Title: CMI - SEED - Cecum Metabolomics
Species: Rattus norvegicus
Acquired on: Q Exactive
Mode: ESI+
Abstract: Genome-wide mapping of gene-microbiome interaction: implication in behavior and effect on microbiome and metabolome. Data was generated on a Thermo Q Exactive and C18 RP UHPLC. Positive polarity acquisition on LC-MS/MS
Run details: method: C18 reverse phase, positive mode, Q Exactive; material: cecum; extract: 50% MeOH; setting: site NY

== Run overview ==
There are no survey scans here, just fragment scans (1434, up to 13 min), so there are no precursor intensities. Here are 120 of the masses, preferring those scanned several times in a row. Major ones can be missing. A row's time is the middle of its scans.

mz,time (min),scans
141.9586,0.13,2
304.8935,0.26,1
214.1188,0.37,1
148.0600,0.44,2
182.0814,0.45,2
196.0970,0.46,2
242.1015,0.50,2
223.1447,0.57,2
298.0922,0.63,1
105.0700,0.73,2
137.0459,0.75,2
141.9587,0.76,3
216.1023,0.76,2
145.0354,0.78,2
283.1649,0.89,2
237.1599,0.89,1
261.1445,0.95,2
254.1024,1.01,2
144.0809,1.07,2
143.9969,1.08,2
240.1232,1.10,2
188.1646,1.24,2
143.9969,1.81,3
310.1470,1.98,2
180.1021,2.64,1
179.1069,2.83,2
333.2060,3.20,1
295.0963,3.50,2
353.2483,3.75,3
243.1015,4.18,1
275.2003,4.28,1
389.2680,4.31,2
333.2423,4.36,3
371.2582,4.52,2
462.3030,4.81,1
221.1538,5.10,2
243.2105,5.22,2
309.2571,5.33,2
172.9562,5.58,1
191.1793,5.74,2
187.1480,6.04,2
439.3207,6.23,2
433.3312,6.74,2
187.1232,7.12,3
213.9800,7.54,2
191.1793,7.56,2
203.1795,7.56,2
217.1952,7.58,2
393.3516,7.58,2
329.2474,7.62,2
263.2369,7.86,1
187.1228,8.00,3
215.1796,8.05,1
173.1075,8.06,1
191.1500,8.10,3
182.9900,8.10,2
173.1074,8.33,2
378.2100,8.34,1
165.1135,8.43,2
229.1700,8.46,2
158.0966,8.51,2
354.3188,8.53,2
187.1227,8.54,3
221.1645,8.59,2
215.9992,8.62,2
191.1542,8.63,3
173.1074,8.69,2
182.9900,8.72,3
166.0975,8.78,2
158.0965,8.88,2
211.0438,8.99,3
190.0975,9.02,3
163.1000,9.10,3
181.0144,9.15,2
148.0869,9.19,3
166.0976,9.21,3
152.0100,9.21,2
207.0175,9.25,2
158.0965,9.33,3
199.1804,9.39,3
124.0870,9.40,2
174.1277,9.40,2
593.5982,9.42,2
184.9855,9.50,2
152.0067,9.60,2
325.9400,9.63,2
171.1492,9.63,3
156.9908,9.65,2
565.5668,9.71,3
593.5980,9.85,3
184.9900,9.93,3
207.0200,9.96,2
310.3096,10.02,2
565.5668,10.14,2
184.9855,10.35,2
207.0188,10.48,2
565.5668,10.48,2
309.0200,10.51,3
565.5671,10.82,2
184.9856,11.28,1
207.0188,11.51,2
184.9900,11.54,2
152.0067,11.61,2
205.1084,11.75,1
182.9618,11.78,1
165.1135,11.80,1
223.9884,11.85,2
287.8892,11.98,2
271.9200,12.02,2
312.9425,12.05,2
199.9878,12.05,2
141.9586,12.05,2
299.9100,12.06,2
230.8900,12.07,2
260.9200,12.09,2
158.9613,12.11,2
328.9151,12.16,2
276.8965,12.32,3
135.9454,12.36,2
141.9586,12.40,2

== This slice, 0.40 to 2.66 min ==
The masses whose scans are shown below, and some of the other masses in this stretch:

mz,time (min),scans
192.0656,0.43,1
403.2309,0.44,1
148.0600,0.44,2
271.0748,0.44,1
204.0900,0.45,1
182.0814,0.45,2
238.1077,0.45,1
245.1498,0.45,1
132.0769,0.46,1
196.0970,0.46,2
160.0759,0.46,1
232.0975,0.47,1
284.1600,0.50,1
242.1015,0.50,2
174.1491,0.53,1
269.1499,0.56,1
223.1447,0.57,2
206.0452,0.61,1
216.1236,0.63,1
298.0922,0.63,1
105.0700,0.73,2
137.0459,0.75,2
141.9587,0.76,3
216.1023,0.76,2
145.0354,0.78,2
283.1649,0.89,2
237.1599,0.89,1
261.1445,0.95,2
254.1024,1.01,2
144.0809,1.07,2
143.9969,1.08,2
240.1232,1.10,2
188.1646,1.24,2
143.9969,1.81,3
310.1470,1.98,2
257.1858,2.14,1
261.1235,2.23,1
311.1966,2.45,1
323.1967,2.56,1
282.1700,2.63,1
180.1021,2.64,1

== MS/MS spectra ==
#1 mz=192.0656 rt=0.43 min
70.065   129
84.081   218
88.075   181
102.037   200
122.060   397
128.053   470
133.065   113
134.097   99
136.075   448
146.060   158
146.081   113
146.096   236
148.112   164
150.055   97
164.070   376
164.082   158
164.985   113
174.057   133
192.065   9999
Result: The ion is C10H10NO3+. This scan alone may not settle the call.

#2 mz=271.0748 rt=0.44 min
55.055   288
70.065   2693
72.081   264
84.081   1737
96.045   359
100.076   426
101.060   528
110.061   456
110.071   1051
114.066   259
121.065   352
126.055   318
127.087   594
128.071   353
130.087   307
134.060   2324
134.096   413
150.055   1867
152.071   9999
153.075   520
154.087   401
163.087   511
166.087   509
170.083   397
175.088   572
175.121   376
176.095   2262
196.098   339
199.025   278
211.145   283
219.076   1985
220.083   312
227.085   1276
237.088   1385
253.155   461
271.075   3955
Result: Tentative composition C11H15N2O4S+.
Peak formulas, by exact mass: 271.075 C11H15N2O4S+ precursor | 227.085 C10H15N2O2S+ (CO2 lost) | 219.076 C11H11N2O3+ | 176.095 C10H12N2O+• | 166.087 C9H12NO2+ (C2H3NO2S lost) | 163.087 C9H11N2O+ (C2H4O3S lost) | 154.087 C8H12NO2+ (C3H3NO2S lost) | 152.071 C8H10NO2+ (C3H5NO2S lost) | 150.055 C8H8NO2+ (C3H7NO2S lost) | 134.096 C9H12N+ (C2H3NO4S lost) | 134.060 C8H8NO+ (C3H7NO3S lost) | 127.087 C6H11N2O+ (C5H4O3S lost) | 110.061 C6H8NO+ (C5H7NO3S lost) | 101.060 C5H9O2+ (C6H6N2O2S lost) | 100.076 C5H10NO+ (C6H5NO3S lost) | 84.081 C5H10N+ (C6H5NO4S lost) | 70.065 C4H8N+
Possible structures for C11H14N2O4S [M+H]+ (probability): Cc1ncc(CO)c(C2NC(C(=O)O)CS2)c1O: 33% | none of these: 67%

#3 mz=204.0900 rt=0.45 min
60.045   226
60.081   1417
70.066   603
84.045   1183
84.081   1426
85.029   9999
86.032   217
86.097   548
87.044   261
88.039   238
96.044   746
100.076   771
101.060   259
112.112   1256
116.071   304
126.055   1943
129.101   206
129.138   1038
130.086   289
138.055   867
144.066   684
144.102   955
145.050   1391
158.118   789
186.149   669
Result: Fragments with one fitting formula: 138.055 C7H8NO2+, 112.112 C7H14N+, 100.076 C5H10NO+, 96.044 C5H6NO+, 86.097 C5H12N+, 84.081 C5H10N+, 84.045 C4H6NO+, 70.066 C4H8N+, 60.081 C3H10N+.

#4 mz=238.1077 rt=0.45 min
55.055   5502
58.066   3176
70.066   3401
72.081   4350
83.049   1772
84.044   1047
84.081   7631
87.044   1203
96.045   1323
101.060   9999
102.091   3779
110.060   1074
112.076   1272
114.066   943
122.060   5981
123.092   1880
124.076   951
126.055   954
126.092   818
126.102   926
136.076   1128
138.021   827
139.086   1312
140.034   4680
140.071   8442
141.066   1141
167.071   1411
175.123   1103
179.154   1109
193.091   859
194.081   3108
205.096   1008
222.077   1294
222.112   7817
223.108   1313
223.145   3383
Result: Ion C12H16NO4+, likely [M+H]+ of C12H15NO4; structure open. This scan alone may not settle the call.
Peak formulas, by exact mass: 222.077 C11H12NO4+ (CH4 lost) | 194.081 C10H12NO3+ (C2H4O lost) | 167.071 C9H11O3+ (C3H5NO lost) | 140.071 C7H10NO2+ (C5H6O2 lost) | 140.034 C6H6NO3+ (C6H10O lost) | 136.076 C8H10NO+ (C4H6O3 lost) | 126.092 C7H12NO+ (C5H4O3 lost) | 126.055 C6H8NO2+ (C6H8O2 lost) | 124.076 C7H10NO+ (C5H6O3 lost) | 122.060 C7H8NO+ (C5H8O3 lost) | 112.076 C6H10NO+ (C6H6O3 lost) | 110.060 C6H8NO+ (C6H8O3 lost) | 102.091 C5H12NO+ (C7H4O3 lost) | 101.060 C5H9O2+ (C7H7NO2 lost) | 96.045 C5H6NO+ (C7H10O3 lost) | 87.044 C4H7O2+ (C8H9NO2 lost) | 84.081 C5H10N+ (C7H6O4 lost) | 84.044 C4H6NO+ (C8H10O3 lost) | 83.049 C5H7O+ (C7H9NO3 lost) | 72.081 C4H10N+ (C8H6O4 lost) | 70.066 C4H8N+ (C8H8O4 lost) | 58.066 C3H8N+ (C9H8O4 lost) | 55.055 C4H7+ (C8H9NO4 lost)
Possible structures for C12H15NO4 [M+H]+ (probability): 4-(4-carboxybutylamino)benzoic acid, O=C(O)CCCCNc1ccc(C(=O)O)cc1: 14% | none of these: 86%

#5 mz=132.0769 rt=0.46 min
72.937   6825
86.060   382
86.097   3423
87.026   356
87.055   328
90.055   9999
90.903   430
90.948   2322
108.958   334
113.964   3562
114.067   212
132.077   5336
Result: Likely Creatine, CN(CC(=O)O)C(=N)N (C4H9N3O2, [M+H]+).

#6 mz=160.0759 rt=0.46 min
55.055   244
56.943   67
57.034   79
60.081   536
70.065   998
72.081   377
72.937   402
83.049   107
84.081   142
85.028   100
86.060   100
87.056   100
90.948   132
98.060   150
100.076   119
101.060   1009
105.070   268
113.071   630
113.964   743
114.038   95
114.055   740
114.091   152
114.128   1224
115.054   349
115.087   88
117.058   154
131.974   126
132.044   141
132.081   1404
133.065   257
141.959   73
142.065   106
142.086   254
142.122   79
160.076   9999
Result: Ion C10H10NO+, likely [M+H]+ of C10H9NO; structure open.

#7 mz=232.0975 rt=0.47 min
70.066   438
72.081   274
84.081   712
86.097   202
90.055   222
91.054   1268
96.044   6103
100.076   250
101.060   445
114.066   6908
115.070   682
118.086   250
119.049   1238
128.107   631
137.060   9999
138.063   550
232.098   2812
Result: Tentative composition C13H14NO3+.
Peak formulas, by exact mass: 232.098 C13H14NO3+ precursor | 137.060 C8H9O2+ (C5H5NO lost) | 119.049 C8H7O+ (C5H7NO2 lost) | 101.060 C5H9O2+ (C8H5NO lost) | 96.044 C5H6NO+ (C8H8O2 lost) | 91.054 C7H7+ (C6H7NO3 lost) | 84.081 C5H10N+ (C8H4O3 lost) | 70.066 C4H8N+ (C9H6O3 lost)
Possible structures for C13H14NO3 [M]+ (probability): Oc1ccc[n+](CCc2ccc(O)c(O)c2)c1 (in silico): 18% | none of these: 82%

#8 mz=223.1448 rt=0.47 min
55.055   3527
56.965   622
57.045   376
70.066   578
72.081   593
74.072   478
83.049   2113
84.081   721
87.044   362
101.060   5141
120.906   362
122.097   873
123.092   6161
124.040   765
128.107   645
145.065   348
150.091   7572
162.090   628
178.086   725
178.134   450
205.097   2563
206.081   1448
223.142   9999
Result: Fragments with one fitting formula: 150.091 C9H12NO+, 128.107 C7H14NO+, 124.040 C6H6NO2+, 123.092 C7H11N2+, 122.097 C8H12N+, 101.060 C5H9O2+, 84.081 C5H10N+, 83.049 C5H7O+, 74.072 C2H8N3+, 72.081 C4H10N+, 70.066 C4H8N+, 55.055 C4H7+. Ranked ion formulas (unconfirmed): C12H19N2O2+ 0.15.

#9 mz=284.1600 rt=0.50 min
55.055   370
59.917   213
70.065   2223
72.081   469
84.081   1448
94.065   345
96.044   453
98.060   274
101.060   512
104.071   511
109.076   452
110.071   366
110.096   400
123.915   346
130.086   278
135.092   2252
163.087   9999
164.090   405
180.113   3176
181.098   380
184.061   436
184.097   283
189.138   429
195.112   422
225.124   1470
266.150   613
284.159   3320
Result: The ion is C13H22N3O4+.
Peak formulas, by exact mass: 284.159 C13H22N3O4+ precursor | 266.150 C13H20N3O3+ (H2O lost) | 225.124 C11H17N2O3+ (C2H5NO lost) | 189.138 C12H17N2+ (CH5NO4 lost) | 184.061 C8H10NO4+ (C5H12N2 lost) | 180.113 C9H14N3O+ (C4H8O3 lost) | 163.087 C9H11N2O+ (C4H11NO3 lost) | 135.092 C8H11N2+ (C5H11NO4 lost) | 109.076 C6H9N2+ (C7H13NO4 lost) | 104.071 C4H10NO2+ (C9H12N2O2 lost) | 101.060 C5H9O2+ (C8H13N3O2 lost) | 96.044 C5H6NO+ (C8H16N2O3 lost) | 84.081 C5H10N+ | 72.081 C4H10N+ | 70.065 C4H8N+

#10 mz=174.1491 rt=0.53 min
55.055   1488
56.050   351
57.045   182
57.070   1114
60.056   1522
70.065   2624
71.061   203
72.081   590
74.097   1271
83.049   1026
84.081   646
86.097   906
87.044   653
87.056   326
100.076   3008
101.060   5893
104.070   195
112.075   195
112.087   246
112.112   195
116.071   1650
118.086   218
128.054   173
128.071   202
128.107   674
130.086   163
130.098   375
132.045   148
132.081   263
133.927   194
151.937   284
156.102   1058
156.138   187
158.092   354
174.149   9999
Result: Ion C9H20NO2+, likely [M+H]+ of C9H19NO2; structure open.
Peak formulas, by exact mass: 174.149 C9H20NO2+ precursor | 128.107 C7H14NO+ (C2H6O lost) | 116.071 C5H10NO2+ (C4H10 lost) | 101.060 C5H9O2+ (C4H11N lost) | 100.076 C5H10NO+ (C4H10O lost) | 87.044 C4H7O2+ (C5H13N lost) | 86.097 C5H12N+ (C4H8O2 lost) | 84.081 C5H10N+ (C4H10O2 lost) | 83.049 C5H7O+ | 74.097 C4H12N+ (C5H8O2 lost) | 72.081 C4H10N+ (C5H10O2 lost) | 70.065 C4H8N+ (C5H12O2 lost) | 57.070 C4H9+ (C5H11NO2 lost) | 56.050 C3H6N+ (C6H14O2 lost) | 55.055 C4H7+ (C5H13NO2 lost)

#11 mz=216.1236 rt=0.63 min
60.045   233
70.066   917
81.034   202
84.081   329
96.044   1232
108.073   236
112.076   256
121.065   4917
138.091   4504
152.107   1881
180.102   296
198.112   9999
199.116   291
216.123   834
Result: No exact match. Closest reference: swainsonine, OC1CN2CCCC(O)C2C1O ([M+H]+ 174.1125), shifted by +42.0106 (+C2H2O). Likely C10H17NO4, observed as [M+H]+. The link is tentative.
Peak formulas, by exact mass: 216.123 C10H18NO4+ precursor | 198.112 C10H16NO3+ (H2O lost) | 180.102 C10H14NO2+ (2 H2O lost) | 152.107 C9H14NO+ (CH2O2 + H2O lost) | 138.091 C8H12NO+ (C2H6O3 lost) | 121.065 C8H9O+ | 112.076 C6H10NO+ (C4H8O3 lost) | 84.081 C5H10N+ (C5H8O4 lost) | 70.066 C4H8N+ (C6H10O4 lost) | 60.045 C2H6NO+ (C8H12O3 lost)

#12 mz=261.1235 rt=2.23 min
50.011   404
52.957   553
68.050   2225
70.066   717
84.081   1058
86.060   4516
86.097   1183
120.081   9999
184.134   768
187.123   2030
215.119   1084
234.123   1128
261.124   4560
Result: Ion C14H17N2O3+, likely [M+H]+ of C14H16N2O3; structure open. Class: Carboxylic acids and derivatives.
Peak formulas, by exact mass: 261.124 C14H17N2O3+ precursor | 215.119 C13H15N2O+ (CH2O2 lost) | 187.123 C12H15N2+ (C2H2O3 lost) | 120.081 C8H10N+ (C6H7NO3 lost) | 86.097 C5H12N+ (C9H5NO3 lost) | 86.060 C4H8NO+ (C10H9NO2 lost) | 84.081 C5H10N+ (C9H7NO3 lost) | 70.066 C4H8N+ (C10H9NO3 lost) | 68.050 C4H6N+ (C10H11NO3 lost)
Possible structures for C14H16N2O3 [M+H]+ (probability): cyclo(Phe-4-Hyp), O=C1C(Cc2ccccc2)N=C(O)C2CC(O)CN12: 25% | cyclo(-L-Phe-D-6-Hyp), O=C1C(Cc2ccccc2)N=C(O)C2(O)CCCN12: 21% | 3S-hydroxylcyclo(S-Pro-S-Phe), O=C1NC(Cc2ccccc2)C(=O)N2C(O)CCC12: 15% | none of these: 39%

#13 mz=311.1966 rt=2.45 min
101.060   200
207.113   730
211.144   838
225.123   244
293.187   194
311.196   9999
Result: Ion C16H27N2O4+, likely [M+H]+ of C16H26N2O4; structure open.
Peak formulas, by exact mass: 311.196 C16H27N2O4+ precursor | 293.187 C16H25N2O3+ (H2O lost) | 225.123 C11H17N2O3+ (C5H10O lost) | 211.144 C11H19N2O2+ (C5H8O2 lost) | 207.113 C11H15N2O2+ (C5H12O2 lost) | 101.060 C5H9O2+

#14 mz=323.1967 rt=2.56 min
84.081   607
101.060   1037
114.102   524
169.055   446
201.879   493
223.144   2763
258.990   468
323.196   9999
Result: Tentative composition C17H27N2O4+.
Peak formulas, by exact mass: 323.196 C17H27N2O4+ precursor | 223.144 C12H19N2O2+ (C5H8O2 lost) | 101.060 C5H9O2+ | 84.081 C5H10N+

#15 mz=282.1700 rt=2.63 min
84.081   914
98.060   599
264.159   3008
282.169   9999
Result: Ion C15H24NO4+, likely [M+H]+ of C15H23NO4; structure open.
Peak formulas, by exact mass: 282.169 C15H24NO4+ precursor | 264.159 C15H22NO3+ (H2O lost) | 98.060 C5H8NO+ (C10H16O3 lost) | 84.081 C5H10N+ (C10H14O4 lost)
Possible structures for C15H23NO4 [M+H]+ (probability): ethyl 4-[bis(2-hydroxypropyl)amino]benzoate, CCOC(=O)c1ccc(N(CC(C)O)CC(C)O)cc1: 31% | none of these: 69%

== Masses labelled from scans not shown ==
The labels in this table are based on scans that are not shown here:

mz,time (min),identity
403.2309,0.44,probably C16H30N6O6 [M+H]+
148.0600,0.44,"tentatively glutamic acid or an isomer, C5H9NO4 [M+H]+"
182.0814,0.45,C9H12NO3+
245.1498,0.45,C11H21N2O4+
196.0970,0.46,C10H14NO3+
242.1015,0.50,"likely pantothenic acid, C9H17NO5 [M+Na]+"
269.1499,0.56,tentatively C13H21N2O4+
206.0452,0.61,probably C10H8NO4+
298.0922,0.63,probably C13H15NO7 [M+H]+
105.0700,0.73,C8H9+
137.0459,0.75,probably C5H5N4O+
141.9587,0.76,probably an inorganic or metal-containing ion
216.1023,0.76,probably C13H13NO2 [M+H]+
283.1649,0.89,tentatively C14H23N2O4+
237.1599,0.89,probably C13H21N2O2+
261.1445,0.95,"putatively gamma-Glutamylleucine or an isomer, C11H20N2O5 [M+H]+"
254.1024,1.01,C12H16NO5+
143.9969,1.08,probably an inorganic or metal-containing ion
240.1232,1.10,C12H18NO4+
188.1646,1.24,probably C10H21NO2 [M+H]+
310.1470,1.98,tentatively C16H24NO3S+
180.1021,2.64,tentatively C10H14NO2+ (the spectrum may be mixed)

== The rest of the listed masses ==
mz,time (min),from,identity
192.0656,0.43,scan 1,probably C10H10NO3+
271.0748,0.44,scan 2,tentatively C11H15N2O4S+
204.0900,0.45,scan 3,unknown
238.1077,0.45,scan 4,probably C12H15NO4 [M+H]+
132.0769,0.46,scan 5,"likely Creatine, C4H9N3O2 [M+H]+"
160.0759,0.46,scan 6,probably C10H9NO [M+H]+
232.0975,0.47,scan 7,tentatively C13H14NO3+
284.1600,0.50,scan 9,C13H22N3O4+
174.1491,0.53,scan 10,probably C9H19NO2 [M+H]+
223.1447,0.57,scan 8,unknown
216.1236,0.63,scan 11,probably C10H17NO4 [M+H]+
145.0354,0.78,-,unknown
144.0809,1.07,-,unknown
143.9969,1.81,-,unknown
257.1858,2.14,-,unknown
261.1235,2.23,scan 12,probably C14H16N2O3 [M+H]+
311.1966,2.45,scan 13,probably C16H26N2O4 [M+H]+
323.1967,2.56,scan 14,tentatively C17H27N2O4+
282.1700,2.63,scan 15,probably C15H23NO4 [M+H]+